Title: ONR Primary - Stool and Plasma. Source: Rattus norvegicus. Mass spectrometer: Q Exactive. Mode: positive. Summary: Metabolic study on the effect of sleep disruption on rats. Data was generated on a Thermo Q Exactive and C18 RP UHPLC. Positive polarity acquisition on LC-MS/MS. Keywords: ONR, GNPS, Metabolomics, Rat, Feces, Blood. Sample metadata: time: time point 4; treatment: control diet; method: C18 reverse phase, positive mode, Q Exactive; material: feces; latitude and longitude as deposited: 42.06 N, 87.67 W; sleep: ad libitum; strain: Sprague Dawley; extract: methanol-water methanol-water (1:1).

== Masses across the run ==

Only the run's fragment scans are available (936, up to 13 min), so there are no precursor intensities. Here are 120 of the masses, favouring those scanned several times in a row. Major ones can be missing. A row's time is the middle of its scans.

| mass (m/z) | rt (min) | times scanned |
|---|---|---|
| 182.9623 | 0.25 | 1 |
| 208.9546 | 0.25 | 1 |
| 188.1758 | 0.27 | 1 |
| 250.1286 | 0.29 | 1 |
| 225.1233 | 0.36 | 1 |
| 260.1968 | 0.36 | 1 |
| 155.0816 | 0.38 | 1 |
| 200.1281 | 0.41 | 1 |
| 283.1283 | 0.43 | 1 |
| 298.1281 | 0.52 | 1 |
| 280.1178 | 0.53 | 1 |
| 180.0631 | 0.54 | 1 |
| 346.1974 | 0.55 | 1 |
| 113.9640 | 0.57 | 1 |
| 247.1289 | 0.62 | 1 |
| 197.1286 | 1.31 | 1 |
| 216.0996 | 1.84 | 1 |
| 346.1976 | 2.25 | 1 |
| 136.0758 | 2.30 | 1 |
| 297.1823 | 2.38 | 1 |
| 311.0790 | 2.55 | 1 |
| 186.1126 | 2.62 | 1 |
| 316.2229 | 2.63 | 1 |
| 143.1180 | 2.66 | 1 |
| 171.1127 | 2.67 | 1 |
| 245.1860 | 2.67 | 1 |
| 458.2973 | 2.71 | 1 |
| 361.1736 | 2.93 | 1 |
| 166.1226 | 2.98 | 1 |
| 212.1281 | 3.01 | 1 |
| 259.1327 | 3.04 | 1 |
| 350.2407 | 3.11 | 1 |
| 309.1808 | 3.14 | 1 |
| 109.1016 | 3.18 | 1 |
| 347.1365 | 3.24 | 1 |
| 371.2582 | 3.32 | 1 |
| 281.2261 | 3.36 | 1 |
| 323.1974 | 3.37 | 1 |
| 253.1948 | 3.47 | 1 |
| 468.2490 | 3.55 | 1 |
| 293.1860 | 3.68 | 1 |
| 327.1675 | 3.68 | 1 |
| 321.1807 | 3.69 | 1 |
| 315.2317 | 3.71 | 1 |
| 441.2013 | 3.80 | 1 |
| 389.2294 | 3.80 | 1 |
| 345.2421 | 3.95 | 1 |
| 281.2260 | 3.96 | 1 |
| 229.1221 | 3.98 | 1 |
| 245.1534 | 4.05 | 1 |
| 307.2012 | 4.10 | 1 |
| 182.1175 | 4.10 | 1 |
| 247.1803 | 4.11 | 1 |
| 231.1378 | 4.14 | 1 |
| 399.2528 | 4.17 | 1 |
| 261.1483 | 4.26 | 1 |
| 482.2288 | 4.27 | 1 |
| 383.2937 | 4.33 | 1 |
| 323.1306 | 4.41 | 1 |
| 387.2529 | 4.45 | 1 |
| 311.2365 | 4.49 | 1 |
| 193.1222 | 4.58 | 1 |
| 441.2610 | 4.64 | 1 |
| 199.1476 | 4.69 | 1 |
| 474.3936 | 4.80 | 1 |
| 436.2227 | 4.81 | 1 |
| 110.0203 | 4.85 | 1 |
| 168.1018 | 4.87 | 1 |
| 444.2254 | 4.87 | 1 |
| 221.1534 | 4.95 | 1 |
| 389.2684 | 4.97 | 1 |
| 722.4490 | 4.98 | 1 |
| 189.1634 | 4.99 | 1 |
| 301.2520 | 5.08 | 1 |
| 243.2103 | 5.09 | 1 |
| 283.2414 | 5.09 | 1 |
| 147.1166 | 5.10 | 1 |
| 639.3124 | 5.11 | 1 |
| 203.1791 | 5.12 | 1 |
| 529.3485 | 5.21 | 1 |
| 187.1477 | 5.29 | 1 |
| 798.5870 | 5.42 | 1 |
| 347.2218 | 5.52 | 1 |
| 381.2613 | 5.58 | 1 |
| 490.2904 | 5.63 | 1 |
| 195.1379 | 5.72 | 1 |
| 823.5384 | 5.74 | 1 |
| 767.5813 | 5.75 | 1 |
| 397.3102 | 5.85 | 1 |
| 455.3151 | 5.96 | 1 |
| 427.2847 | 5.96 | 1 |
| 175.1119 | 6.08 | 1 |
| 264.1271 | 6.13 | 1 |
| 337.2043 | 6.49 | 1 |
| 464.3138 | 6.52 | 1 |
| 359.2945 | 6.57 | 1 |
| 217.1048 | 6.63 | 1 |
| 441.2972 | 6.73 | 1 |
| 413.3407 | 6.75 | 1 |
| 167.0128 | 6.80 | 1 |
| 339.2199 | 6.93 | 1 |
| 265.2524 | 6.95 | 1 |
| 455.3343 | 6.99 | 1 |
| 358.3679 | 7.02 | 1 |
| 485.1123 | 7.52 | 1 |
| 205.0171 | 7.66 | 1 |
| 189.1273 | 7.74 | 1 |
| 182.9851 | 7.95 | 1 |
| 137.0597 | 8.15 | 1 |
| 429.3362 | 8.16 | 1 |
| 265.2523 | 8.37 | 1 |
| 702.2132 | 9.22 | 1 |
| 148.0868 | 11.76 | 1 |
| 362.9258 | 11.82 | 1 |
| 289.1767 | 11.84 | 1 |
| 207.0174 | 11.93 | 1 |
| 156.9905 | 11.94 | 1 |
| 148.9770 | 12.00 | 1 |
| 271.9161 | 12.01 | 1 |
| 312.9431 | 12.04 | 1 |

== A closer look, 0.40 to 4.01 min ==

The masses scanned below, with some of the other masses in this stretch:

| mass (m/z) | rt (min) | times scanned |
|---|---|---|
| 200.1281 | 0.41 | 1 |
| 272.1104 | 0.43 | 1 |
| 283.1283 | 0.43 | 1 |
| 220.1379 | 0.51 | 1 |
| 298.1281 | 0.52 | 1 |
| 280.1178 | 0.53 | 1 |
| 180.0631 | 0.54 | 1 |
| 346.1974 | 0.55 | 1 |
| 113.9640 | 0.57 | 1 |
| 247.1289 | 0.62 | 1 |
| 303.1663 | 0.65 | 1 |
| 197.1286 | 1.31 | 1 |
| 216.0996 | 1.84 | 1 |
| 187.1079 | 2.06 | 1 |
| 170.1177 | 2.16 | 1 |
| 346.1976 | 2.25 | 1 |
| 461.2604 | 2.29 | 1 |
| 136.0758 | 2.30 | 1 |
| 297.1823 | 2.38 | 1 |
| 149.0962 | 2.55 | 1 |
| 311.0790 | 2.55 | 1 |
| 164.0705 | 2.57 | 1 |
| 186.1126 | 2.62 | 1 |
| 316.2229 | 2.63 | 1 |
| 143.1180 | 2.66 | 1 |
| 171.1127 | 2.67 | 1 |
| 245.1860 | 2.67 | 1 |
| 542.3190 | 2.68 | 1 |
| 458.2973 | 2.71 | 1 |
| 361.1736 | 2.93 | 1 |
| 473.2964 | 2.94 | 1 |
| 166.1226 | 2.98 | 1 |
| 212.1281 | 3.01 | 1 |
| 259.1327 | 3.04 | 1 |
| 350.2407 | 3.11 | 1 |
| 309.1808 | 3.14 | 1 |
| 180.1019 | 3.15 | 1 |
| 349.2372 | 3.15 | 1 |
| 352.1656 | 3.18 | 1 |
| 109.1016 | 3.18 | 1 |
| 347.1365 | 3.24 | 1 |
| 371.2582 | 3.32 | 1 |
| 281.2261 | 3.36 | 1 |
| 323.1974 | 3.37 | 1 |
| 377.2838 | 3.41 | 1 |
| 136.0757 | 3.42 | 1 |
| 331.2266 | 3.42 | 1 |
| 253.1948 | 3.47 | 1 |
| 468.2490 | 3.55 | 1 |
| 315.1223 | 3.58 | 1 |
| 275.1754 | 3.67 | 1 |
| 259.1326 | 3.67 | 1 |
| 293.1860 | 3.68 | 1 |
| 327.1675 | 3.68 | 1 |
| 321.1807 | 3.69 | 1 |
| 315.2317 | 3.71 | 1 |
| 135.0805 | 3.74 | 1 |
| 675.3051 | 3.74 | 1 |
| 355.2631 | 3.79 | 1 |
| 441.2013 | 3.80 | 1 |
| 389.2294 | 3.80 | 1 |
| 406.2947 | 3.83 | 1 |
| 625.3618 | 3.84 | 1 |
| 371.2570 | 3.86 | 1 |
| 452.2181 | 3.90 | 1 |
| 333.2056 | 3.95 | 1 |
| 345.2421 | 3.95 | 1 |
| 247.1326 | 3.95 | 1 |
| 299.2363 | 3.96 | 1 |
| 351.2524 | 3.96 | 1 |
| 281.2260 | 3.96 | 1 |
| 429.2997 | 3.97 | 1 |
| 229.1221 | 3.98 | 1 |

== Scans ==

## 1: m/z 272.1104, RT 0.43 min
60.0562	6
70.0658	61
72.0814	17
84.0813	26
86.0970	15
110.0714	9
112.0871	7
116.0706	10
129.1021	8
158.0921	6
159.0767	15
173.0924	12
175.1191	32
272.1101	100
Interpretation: Ion formula probably C10H19NNaO6+. This ion alone may not settle the call. Confidence 0.72.
Peak assignments:
- 70.0658 C4H8N+
- 72.0814 C4H10N+
- 84.0813 C5H10N+
- 86.0970 C5H12N+
- 116.0706 C5H10NO2+
- 272.1101 C10H19NNaO6+ (precursor)

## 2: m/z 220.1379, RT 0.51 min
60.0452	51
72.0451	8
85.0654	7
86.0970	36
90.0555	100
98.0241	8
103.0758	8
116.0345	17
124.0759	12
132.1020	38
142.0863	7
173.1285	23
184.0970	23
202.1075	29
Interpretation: [M+H]+ of C9H18N2O4; a weak lead is Serylleucine, CC(C)CC(NC(=O)C(N)CO)C(=O)O or something close to it. Confidence 0.60. Likely class: Carboxylic acids and derivatives. The selected precursor is its M+1 isotope peak.

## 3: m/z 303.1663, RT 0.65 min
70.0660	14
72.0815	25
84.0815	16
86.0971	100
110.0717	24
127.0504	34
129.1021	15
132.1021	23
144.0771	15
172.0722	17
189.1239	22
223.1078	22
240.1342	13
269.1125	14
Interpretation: Likely formula C12H22N4O5 ([M+H]+, ion C12H23N4O5+). Confidence 0.98.
Candidates for C12H22N4O5 [M+H]+, with the chance of each:
- Asn-Gly-Ile, CCC(C)C(NC(=O)CNC(=O)C(N)CC(N)=O)C(=O)O: 0.11
- Asn-Gly-Leu, CC(C)CC(NC(=O)CNC(=O)C(N)CC(N)=O)C(=O)O: 0.06
- none of these: 0.83
Peak assignments:
- 70.0660 C4H8N+
- 72.0815 C4H10N+
- 84.0815 C5H10N+
- 86.0971 C5H12N+
- 110.0717 C5H8N3+
- 127.0504 C5H7N2O2+
- 129.1021 C6H13N2O+
- 132.1021 C6H14NO2+
- 144.0771 C5H10N3O2+
- 172.0722 C6H10N3O3+
- 189.1239 C8H17N2O3+
- 223.1078 C11H15N2O3+
- 240.1342 C11H18N3O3+ (CH5NO2 lost)

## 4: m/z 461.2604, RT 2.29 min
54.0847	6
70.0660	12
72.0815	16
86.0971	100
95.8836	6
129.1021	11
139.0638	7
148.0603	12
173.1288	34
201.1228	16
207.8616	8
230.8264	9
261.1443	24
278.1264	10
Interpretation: Likely formula C20H36N4O8 ([M+H]+, ion C20H37N4O8+). Confidence 0.97.
Peak assignments:
- 70.0660 C4H8N+
- 72.0815 C4H10N+
- 86.0971 C5H12N+
- 129.1021 C6H13N2O+
- 148.0603 C5H10NO4+
- 173.1288 C8H17N2O2+
- 201.1228 C9H17N2O3+
- 261.1443 C11H21N2O5+

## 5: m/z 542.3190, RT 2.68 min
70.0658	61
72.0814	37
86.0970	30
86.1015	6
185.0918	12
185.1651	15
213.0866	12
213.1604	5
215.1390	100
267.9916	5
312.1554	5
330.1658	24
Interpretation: Likely formula C25H43N5O8 ([M+H]+, ion C25H44N5O8+). Confidence 0.99.
Candidates for C25H43N5O8 [M+H]+, with the chance of each:
- CCC(C)C(NC(=O)C(N)C(C)C)C(=O)NC(CC(=O)O)C(=O)N1CCCC1C(=O)NC(C(=O)O)C(C)C (in silico): 0.06
- CC(C)CC(NC(=O)C(N)C(C)C)C(=O)NC(CC(=O)O)C(=O)N1CCCC1C(=O)NC(C(=O)O)C(C)C (in silico): 0.04
- none of these: 0.90
Peak assignments:
- 70.0658 C4H8N+
- 72.0814 C4H10N+
- 86.0970 C5H12N+
- 185.0918 C8H13N2O3+
- 185.1651 C10H21N2O+
- 213.0866 C9H13N2O4+
- 213.1604 C11H21N2O2+
- 215.1390 C10H19N2O3+
- 312.1554 C14H22N3O5+
- 330.1658 C14H24N3O6+

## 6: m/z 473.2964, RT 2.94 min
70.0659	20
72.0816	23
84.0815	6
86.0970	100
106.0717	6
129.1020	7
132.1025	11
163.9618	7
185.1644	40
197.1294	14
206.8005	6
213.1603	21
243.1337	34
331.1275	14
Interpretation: Likely formula C22H40N4O7 ([M+H]+, ion C22H41N4O7+). Confidence 0.96.
Peak assignments:
- 70.0659 C4H8N+
- 72.0816 C4H10N+
- 84.0815 C5H10N+
- 86.0970 C5H12N+
- 129.1020 C6H13N2O+
- 132.1025 C6H14NO2+
- 185.1644 C10H21N2O+
- 197.1294 C10H17N2O2+
- 213.1603 C11H21N2O2+
- 243.1337 C11H19N2O4+

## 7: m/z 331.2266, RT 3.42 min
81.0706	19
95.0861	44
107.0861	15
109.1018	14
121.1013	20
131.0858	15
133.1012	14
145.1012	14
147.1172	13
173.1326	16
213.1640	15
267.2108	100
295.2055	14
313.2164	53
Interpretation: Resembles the [M+H-H2O]+ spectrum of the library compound (CC(C=CC(=O)O)C1CCC2C3CCC4CC(O)CCC4(C)C3CC(O)C12C, m/z 373.2737); the precursor differs by -C3H6. That gives C21H31O3+. The formula is firmer than the structure.
Peak assignments:
- 95.0861 C7H11+
- 107.0861 C8H11+
- 109.1018 C8H13+
- 121.1013 C9H13+
- 131.0858 C10H11+
- 133.1012 C10H13+
- 145.1012 C11H13+
- 147.1172 C11H15+
- 173.1326 C13H17+
- 213.1640 C16H21+
- 267.2108 C20H27+ (CH2O2 + H2O lost)
- 295.2055 C21H27O+ (2 H2O lost)
- 313.2164 C21H29O2+ (H2O lost)

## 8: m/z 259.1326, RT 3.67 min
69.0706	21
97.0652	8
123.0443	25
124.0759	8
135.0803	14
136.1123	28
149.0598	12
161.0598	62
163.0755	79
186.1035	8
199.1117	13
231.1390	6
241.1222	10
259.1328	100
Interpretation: Composition C16H19O3+; not identified further. Confidence 1.00.
Peak assignments:
- 69.0706 C5H9+
- 97.0652 C6H9O+
- 123.0443 C7H7O2+
- 135.0803 C9H11O+
- 149.0598 C9H9O2+
- 161.0598 C10H9O2+ (C6H10O lost)
- 163.0755 C10H11O2+ (C6H8O lost)
- 186.1035 C13H14O+•
- 199.1117 C14H15O+ (C2H4O2 lost)
- 231.1390 C15H19O2+ (CO lost)
- 241.1222 C16H17O2+ (H2O lost)
- 259.1328 C16H19O3+ (precursor)

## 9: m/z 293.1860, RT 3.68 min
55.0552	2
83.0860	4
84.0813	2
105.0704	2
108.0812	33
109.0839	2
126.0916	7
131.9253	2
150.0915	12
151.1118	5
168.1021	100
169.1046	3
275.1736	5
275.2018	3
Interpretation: Composition C16H25N2O3+; not identified further. Confidence 0.98.
Peak assignments:
- 108.0812 C7H10N+
- 126.0916 C7H12NO+
- 150.0915 C9H12NO+
- 151.1118 C10H15O+
- 168.1021 C9H14NO2+

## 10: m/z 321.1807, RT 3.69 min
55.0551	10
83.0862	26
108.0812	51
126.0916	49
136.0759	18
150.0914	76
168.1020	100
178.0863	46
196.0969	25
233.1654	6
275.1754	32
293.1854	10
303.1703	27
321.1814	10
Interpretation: Likely formula C17H24N2O4 ([M+H]+, ion C17H25N2O4+). Confidence 0.92.
Peak assignments:
- 55.0551 C4H7+
- 83.0862 C6H11+
- 108.0812 C7H10N+
- 126.0916 C7H12NO+
- 136.0759 C8H10NO+
- 150.0914 C9H12NO+
- 168.1020 C9H14NO2+
- 178.0863 C10H12NO2+
- 196.0969 C10H14NO3+
- 233.1654 C14H21N2O+ (C3H4O3 lost)
- 275.1754 C16H23N2O2+ (CH2O2 lost)
- 303.1703 C17H23N2O3+ (H2O lost)
- 321.1814 C17H25N2O4+ (precursor)

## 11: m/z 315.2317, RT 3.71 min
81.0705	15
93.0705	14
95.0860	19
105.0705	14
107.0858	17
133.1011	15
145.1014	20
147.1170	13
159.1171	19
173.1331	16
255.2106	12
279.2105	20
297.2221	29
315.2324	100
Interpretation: Composition C21H31O2+; not identified further. Confidence 1.00.
Candidates, with the chance of each:
- 5beta-dihydrodeoxycorticosterone, CC12CCC(=O)CC1CCC1C2CCC2(C)C(C(=O)CO)CCC12 as [M+H-H2O]+: 0.36
- Alfaxalone, CC(=O)C1CCC2C3CCC4CC(O)CCC4(C)C3C(=O)CC12C as [M+H-H2O]+: 0.23
- Dihydrotestosterone acetate, CC(=O)OC1CCC2C3CCC4CC(=O)CCC4(C)C3CCC12C as [M+H-H2O]+: 0.06
- Tetrahydrodeoxycortisol, CC12CCC(O)CC1CCC1C2CCC2(C)C1CCC2(O)C(=O)CO as [M+H-2H2O]+: 0.05
- CC(=O)C12OC1CC1C3CCC4CC(O)CCC4(C)C3CCC12C as [M+H-H2O]+: 0.05
- none of these: 0.25
Peak assignments:
- 81.0705 C6H9+
- 93.0705 C7H9+
- 95.0860 C7H11+
- 105.0705 C8H9+
- 107.0858 C8H11+
- 133.1011 C10H13+
- 145.1014 C11H13+
- 147.1170 C11H15+
- 159.1171 C12H15+
- 173.1331 C13H17+
- 255.2106 C19H27+ (C2H4O2 lost)
- 279.2105 C21H27+ (2 H2O lost)
- 297.2221 C21H29O+ (H2O lost)
- 315.2324 C21H31O2+ (precursor)

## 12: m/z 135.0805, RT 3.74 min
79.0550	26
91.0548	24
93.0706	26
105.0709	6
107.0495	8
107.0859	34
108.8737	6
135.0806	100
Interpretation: Composition C9H11O+; not identified further. Confidence 1.00.
Peak assignments:
- 79.0550 C6H7+ (C3H4O lost)
- 91.0548 C7H7+ (C2H4O lost)
- 93.0706 C7H9+ (C2H2O lost)
- 105.0709 C8H9+ (CH2O lost)
- 107.0495 C7H7O+ (C2H4 lost)
- 107.0859 C8H11+ (CO lost)
- 135.0806 C9H11O+ (precursor)

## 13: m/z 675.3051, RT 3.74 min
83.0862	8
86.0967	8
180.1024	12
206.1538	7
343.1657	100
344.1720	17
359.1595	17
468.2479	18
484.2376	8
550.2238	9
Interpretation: By mass alone: 86.0967 C5H12N+, 83.0862 C6H11+.

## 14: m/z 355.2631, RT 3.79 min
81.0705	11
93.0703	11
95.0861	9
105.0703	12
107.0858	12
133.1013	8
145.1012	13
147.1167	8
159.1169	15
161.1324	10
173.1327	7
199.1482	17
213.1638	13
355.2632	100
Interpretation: Composition C24H35O2+; not identified further. Confidence 1.00.
Peak assignments:
- 81.0705 C6H9+
- 93.0703 C7H9+
- 95.0861 C7H11+
- 105.0703 C8H9+
- 107.0858 C8H11+
- 133.1013 C10H13+
- 145.1012 C11H13+
- 147.1167 C11H15+
- 159.1169 C12H15+
- 161.1324 C12H17+
- 173.1327 C13H17+
- 199.1482 C15H19+
- 213.1638 C16H21+
- 355.2632 C24H35O2+ (precursor)

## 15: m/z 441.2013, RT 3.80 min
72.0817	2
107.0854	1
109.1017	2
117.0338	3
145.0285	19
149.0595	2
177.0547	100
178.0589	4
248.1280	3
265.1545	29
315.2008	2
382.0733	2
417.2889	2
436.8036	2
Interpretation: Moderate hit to Diferuloyl putrescine, COc1cc(C=CC(=O)NCCCCNC(=O)C=Cc2ccc(O)c(OC)c2)ccc1O; C24H28N2O6 as [M+H]+. The formula is firmer than the structure.
Peak assignments:
- 117.0338 C8H5O+
- 145.0285 C9H5O2+
- 149.0595 C9H9O2+
- 177.0547 C10H9O3+
- 248.1280 C14H18NO3+
- 265.1545 C14H21N2O3+

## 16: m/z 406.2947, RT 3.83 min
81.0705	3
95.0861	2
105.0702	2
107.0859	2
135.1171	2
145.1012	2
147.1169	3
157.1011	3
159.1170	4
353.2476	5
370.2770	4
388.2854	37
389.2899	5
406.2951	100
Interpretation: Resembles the [M+H]+ spectrum of a known compound (COC(=O)CCC(C)C1CCC2C3CC(=O)C4CC(O)CCC4(C)C3CCC12C, m/z 405.2999); the precursor differs by +N -CH. So [M+H]+ of C24H39NO4. Treat the relationship as a lead only.
Peak assignments:
- 81.0705 C6H9+
- 95.0861 C7H11+
- 105.0702 C8H9+
- 107.0859 C8H11+
- 135.1171 C10H15+
- 145.1012 C11H13+
- 147.1169 C11H15+
- 157.1011 C12H13+
- 159.1170 C12H15+
- 388.2854 C24H38NO3+ (H2O lost)
- 406.2951 C24H40NO4+ (precursor)

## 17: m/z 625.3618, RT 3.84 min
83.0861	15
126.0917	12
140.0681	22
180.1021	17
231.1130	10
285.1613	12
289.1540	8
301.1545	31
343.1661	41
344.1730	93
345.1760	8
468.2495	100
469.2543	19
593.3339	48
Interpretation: Likely formula C34H48N4O7 ([M+H]+, ion C34H49N4O7+). Confidence 0.97. Likely class: Tetrapyrroles and derivatives.
Peak assignments:
- 83.0861 C6H11+
- 126.0917 C7H12NO+
- 180.1021 C10H14NO2+
- 231.1130 C13H15N2O2+
- 285.1613 C17H21N2O2+
- 301.1545 C17H21N2O3+
- 343.1661 C19H23N2O4+
- 344.1730 C19H24N2O4+•
- 468.2495 C26H34N3O5+
- 593.3339 C33H45N4O6+ (CH4O lost)

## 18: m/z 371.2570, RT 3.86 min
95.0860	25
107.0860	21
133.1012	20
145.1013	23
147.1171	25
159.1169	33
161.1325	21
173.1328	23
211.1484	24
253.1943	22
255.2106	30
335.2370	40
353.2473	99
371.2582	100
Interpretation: Composition C24H35O3+; not identified further. Confidence 1.00.
Peak assignments:
- 95.0860 C7H11+
- 107.0860 C8H11+
- 133.1012 C10H13+
- 145.1013 C11H13+
- 147.1171 C11H15+
- 159.1169 C12H15+
- 161.1325 C12H17+
- 173.1328 C13H17+
- 211.1484 C16H19+
- 255.2106 C19H27+
- 335.2370 C24H31O+ (2 H2O lost)
- 353.2473 C24H33O2+ (H2O lost)
- 371.2582 C24H35O3+ (precursor)

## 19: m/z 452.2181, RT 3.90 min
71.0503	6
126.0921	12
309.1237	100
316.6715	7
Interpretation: Likely formula C25H29N3O5 ([M+H]+, ion C25H30N3O5+). Confidence 0.73.
Candidates for C25H29N3O5 [M+H]+, with the chance of each:
- Cn1c2ccc(O)cc2c2c(C(=O)N3CCC4(CC3)OCCO4)cn(C3CCCC3)c(=O)c21 (in silico): 0.10
- Cn1c2ccccc2c2c(C(=O)N3CCC4(CC3)OCCO4)cn(C3CCCC3O)c(=O)c21 (in silico): 0.04
- Cn1c2cccc(O)c2c2c(C(=O)N3CCC4(CC3)OCCO4)cn(C3CCCC3)c(=O)c21 (in silico): 0.03
- Cn1c2ccccc2c2c(C(=O)N3CCC4(CC3)OCCO4)cn(C3CCC(O)C3)c(=O)c21 (in silico): 0.03
- none of these: 0.80
Peak assignments:
- 71.0503 C4H7O+
- 126.0921 C7H12NO+
- 309.1237 C18H17N2O3+

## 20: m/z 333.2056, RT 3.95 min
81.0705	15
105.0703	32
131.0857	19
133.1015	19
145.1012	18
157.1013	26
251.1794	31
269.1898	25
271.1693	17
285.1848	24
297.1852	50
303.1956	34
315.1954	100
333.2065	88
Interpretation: Composition C20H29O4+; not identified further. Confidence 1.00.
Peak assignments:
- 81.0705 C6H9+
- 105.0703 C8H9+
- 131.0857 C10H11+
- 133.1015 C10H13+
- 145.1012 C11H13+
- 157.1013 C12H13+
- 251.1794 C19H23+
- 269.1898 C19H25O+ (CH2O2 + H2O lost)
- 271.1693 C18H23O2+ (C2H6O2 lost)
- 285.1848 C19H25O2+ (CH4O2 lost)
- 297.1852 C20H25O2+ (2 H2O lost)
- 303.1956 C19H27O3+ (CH2O lost)
- 315.1954 C20H27O3+ (H2O lost)
- 333.2065 C20H29O4+ (precursor)

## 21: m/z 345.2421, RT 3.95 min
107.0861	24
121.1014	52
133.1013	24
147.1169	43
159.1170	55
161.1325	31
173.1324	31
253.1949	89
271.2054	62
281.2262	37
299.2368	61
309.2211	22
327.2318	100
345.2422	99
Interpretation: Composition C22H33O3+; not identified further. Confidence 1.00.
Candidates, with the chance of each:
- Dinorhyocholic acid, CC(C(=O)O)C1CCC2C3C(O)C(O)C4CC(O)CCC4(C)C3CCC12C as [M+H-2H2O]+: 0.17
- CC1C(=O)OC2CC3C4CCC5CC6OC6CC5(C)C4CCC3(C)C21 as [M+H]+: 0.09
- CC1C(=O)OC2CC3C4CCC5CC(O)C(O)CC5(C)C4CCC3(C)C21 as [M+H-H2O]+: 0.07
- CC(C(=O)O)C1CCC2C3CC(=O)C45CC4CCC5(C)C3CCC12C as [M+H]+: 0.04
- CC1C(=O)OC2CC3C4CCC5CC(=O)CCC5(C)C4CCC3(C)C21 as [M+H]+: 0.04
- none of these: 0.59
Peak assignments:
- 107.0861 C8H11+
- 121.1014 C9H13+
- 133.1013 C10H13+
- 147.1169 C11H15+
- 159.1170 C12H15+
- 161.1325 C12H17+
- 173.1324 C13H17+
- 253.1949 C19H25+ (C3H8O3 lost)
- 271.2054 C19H27O+ (C3H6O2 lost)
- 281.2262 C21H29+ (CH2O2 + H2O lost)
- 299.2368 C21H31O+ (CH2O2 lost)
- 309.2211 C22H29O+ (2 H2O lost)
- 327.2318 C22H31O2+ (H2O lost)
- 345.2422 C22H33O3+ (precursor)

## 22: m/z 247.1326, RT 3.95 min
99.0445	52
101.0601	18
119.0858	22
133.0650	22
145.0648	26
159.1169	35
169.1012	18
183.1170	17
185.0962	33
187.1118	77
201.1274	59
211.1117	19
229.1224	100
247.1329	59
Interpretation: Composition C15H19O3+; not identified further. Confidence 1.00.
Peak assignments:
- 99.0445 C5H7O2+
- 101.0601 C5H9O2+
- 119.0858 C9H11+
- 133.0650 C9H9O+
- 145.0648 C10H9O+
- 159.1169 C12H15+ (C3H4O3 lost)
- 169.1012 C13H13+ (C2H6O3 lost)
- 183.1170 C14H15+ (CH2O2 + H2O lost)
- 185.0962 C13H13O+ (C2H6O2 lost)
- 187.1118 C13H15O+ (C2H4O2 lost)
- 201.1274 C14H17O+ (CH2O2 lost)
- 211.1117 C15H15O+ (2 H2O lost)
- 229.1224 C15H17O2+ (H2O lost)
- 247.1329 C15H19O3+ (precursor)

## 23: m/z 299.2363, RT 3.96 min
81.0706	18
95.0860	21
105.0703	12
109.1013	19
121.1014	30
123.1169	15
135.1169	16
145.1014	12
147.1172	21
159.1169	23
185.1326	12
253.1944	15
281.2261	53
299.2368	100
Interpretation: Composition C21H31O+; not identified further. Confidence 1.00. Likely class: Steroids and steroid derivatives.
Peak assignments:
- 81.0706 C6H9+
- 95.0860 C7H11+
- 105.0703 C8H9+
- 109.1013 C8H13+
- 121.1014 C9H13+
- 123.1169 C9H15+
- 135.1169 C10H15+
- 145.1014 C11H13+
- 147.1172 C11H15+
- 159.1169 C12H15+
- 185.1326 C14H17+
- 281.2261 C21H29+ (H2O lost)
- 299.2368 C21H31O+ (precursor)

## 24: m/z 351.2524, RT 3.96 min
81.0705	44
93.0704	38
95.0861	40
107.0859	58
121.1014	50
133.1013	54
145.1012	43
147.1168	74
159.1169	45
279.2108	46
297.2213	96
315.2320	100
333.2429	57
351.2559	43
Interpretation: Likely formula C21H34O4 ([M+H]+, ion C21H35O4+). Confidence 0.95.
Candidates for C21H34O4 [M+H]+, with the chance of each:
- 3alpha,20alpha,21-Trihydroxy-5beta-pregnane-11-one, CC12CC(=O)C3C(CCC4CC(O)CCC43C)C1CCC2C(O)CO: 0.30
- Pregnanetriolone, CC(O)C1(O)CCC2C3CCC4CC(O)CCC4(C)C3C(=O)CC21C: 0.07
- none of these: 0.63
Peak assignments:
- 81.0705 C6H9+
- 93.0704 C7H9+
- 95.0861 C7H11+
- 107.0859 C8H11+
- 121.1014 C9H13+
- 133.1013 C10H13+
- 145.1012 C11H13+
- 147.1168 C11H15+
- 159.1169 C12H15+
- 279.2108 C21H27+
- 297.2213 C21H29O+ (3 H2O lost)
- 315.2320 C21H31O2+ (2 H2O lost)
- 333.2429 C21H33O3+ (H2O lost)
- 351.2559 C21H35O4+ (precursor)

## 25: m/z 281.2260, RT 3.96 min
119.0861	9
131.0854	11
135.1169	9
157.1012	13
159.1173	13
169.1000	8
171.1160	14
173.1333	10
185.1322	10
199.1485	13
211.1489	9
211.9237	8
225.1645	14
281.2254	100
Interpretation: Composition C21H29+; not identified further. Confidence 1.00.
Peak assignments:
- 119.0861 C9H11+
- 131.0854 C10H11+
- 135.1169 C10H15+
- 157.1012 C12H13+
- 159.1173 C12H15+
- 173.1333 C13H17+
- 185.1322 C14H17+ (C7H12 lost)
- 199.1485 C15H19+ (C6H10 lost)
- 211.1489 C16H19+ (C5H10 lost)
- 225.1645 C17H21+ (C4H8 lost)
- 281.2254 C21H29+ (precursor)

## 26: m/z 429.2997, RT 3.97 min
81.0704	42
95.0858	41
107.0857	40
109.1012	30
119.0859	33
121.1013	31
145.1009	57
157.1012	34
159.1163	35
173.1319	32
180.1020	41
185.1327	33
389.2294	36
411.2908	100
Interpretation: Composition C27H41O4+; not identified further. Confidence 0.99.
Peak assignments:
- 81.0704 C6H9+
- 95.0858 C7H11+
- 107.0857 C8H11+
- 109.1012 C8H13+
- 119.0859 C9H11+
- 121.1013 C9H13+
- 145.1009 C11H13+
- 157.1012 C12H13+
- 159.1163 C12H15+
- 173.1319 C13H17+
- 185.1327 C14H17+
- 411.2908 C27H39O3+ (H2O lost)

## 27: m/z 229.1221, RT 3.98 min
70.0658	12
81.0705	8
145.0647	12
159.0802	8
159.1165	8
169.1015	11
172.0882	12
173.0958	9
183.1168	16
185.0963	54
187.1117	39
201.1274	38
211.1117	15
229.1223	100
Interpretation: Formula only (level 4): ion C15H17O2+; adduct uncertain.
Peak assignments:
- 81.0705 C6H9+
- 145.0647 C10H9O+ (C5H8O lost)
- 159.0802 C11H11O+ (C4H6O lost)
- 159.1165 C12H15+ (C3H2O2 lost)
- 169.1015 C13H13+ (C2H4O2 lost)
- 172.0882 C12H12O+•
- 173.0958 C12H13O+ (C3H4O lost)
- 183.1168 C14H15+ (CH2O2 lost)
- 185.0963 C13H13O+ (C2H4O lost)
- 187.1117 C13H15O+ (C2H2O lost)
- 201.1274 C14H17O+ (CO lost)
- 211.1117 C15H15O+ (H2O lost)
- 229.1223 C15H17O2+ (precursor)

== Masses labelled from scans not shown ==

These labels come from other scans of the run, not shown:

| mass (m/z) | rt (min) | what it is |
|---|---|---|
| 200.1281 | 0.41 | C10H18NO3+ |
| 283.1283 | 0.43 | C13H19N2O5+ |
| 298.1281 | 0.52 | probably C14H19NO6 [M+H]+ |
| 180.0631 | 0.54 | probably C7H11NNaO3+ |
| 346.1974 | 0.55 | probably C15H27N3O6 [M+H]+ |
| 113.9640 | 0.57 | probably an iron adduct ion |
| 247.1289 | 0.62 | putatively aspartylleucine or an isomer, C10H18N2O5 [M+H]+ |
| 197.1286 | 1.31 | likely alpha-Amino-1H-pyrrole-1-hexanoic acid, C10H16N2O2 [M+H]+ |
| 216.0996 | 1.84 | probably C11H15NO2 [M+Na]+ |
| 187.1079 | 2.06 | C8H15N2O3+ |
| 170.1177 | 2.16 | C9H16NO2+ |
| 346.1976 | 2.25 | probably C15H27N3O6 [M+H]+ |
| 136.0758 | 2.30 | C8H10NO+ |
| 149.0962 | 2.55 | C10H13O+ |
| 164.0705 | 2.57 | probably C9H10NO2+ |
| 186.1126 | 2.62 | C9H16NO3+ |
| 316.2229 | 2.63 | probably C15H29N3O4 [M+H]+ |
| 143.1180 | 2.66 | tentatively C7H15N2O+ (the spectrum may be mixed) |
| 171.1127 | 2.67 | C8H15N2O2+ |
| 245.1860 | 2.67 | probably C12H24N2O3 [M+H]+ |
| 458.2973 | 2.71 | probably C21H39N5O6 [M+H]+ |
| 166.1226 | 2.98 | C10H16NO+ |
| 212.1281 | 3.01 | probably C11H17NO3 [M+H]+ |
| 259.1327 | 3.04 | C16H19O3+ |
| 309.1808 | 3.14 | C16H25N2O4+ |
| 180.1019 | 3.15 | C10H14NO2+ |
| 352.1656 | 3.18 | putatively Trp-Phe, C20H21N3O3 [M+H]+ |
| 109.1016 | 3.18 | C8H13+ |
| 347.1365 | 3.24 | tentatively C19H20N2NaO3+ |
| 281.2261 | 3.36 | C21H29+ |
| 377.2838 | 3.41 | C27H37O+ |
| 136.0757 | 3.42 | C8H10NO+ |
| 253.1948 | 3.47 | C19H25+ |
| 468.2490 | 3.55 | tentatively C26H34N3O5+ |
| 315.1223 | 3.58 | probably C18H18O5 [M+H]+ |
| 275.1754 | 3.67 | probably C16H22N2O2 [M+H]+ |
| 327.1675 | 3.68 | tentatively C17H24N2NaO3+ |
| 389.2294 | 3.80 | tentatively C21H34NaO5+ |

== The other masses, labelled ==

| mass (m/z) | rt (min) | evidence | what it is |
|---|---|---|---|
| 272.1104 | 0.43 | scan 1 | tentatively C10H19NNaO6+ |
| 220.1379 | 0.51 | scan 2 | perhaps an isotope peak of C9H19N2O4+ |
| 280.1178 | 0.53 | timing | probably [M+H-H2O]+ of the molecule that gives 298.1281 (C14H19NO6) |
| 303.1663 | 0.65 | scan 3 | probably C12H22N4O5 [M+H]+ |
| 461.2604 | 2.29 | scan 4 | probably C20H36N4O8 [M+H]+ |
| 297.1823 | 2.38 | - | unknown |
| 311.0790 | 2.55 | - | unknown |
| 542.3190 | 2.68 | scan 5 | probably C25H43N5O8 [M+H]+ |
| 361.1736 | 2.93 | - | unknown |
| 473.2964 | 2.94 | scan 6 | probably C22H40N4O7 [M+H]+ |
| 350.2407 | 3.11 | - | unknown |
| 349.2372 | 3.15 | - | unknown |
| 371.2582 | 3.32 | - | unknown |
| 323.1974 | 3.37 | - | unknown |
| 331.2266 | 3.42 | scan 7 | C21H31O3+ |
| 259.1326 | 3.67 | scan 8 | C16H19O3+ |
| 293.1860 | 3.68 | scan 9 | C16H25N2O3+ |
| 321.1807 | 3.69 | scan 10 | probably C17H24N2O4 [M+H]+ |
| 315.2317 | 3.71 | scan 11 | C21H31O2+ |
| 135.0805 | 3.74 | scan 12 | C9H11O+ |
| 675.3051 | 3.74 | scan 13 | unknown |
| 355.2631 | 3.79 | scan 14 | C24H35O2+ |
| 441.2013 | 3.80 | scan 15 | tentatively Diferuloyl putrescine or an isomer, C24H28N2O6 [M+H]+ |
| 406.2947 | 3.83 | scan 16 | probably C24H39NO4 [M+H]+ |
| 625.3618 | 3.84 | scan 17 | probably C34H48N4O7 [M+H]+ |
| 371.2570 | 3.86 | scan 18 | C24H35O3+ |
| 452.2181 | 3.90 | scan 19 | probably C25H29N3O5 [M+H]+ |
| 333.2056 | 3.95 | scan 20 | C20H29O4+ |
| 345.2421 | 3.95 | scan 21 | C22H33O3+ |
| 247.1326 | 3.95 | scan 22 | C15H19O3+ |
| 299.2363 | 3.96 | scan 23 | C21H31O+ |
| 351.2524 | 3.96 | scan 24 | probably C21H34O4 [M+H]+ |
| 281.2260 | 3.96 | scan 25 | C21H29+ |
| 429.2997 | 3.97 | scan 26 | C27H41O4+ |
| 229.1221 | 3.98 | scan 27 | C15H17O2+ |

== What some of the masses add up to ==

- At 0.52 min, 2 masses probably come from one molecule, C14H19NO6: 298.1281 [M+H]+ and 280.1178 [M+H-H2O]+.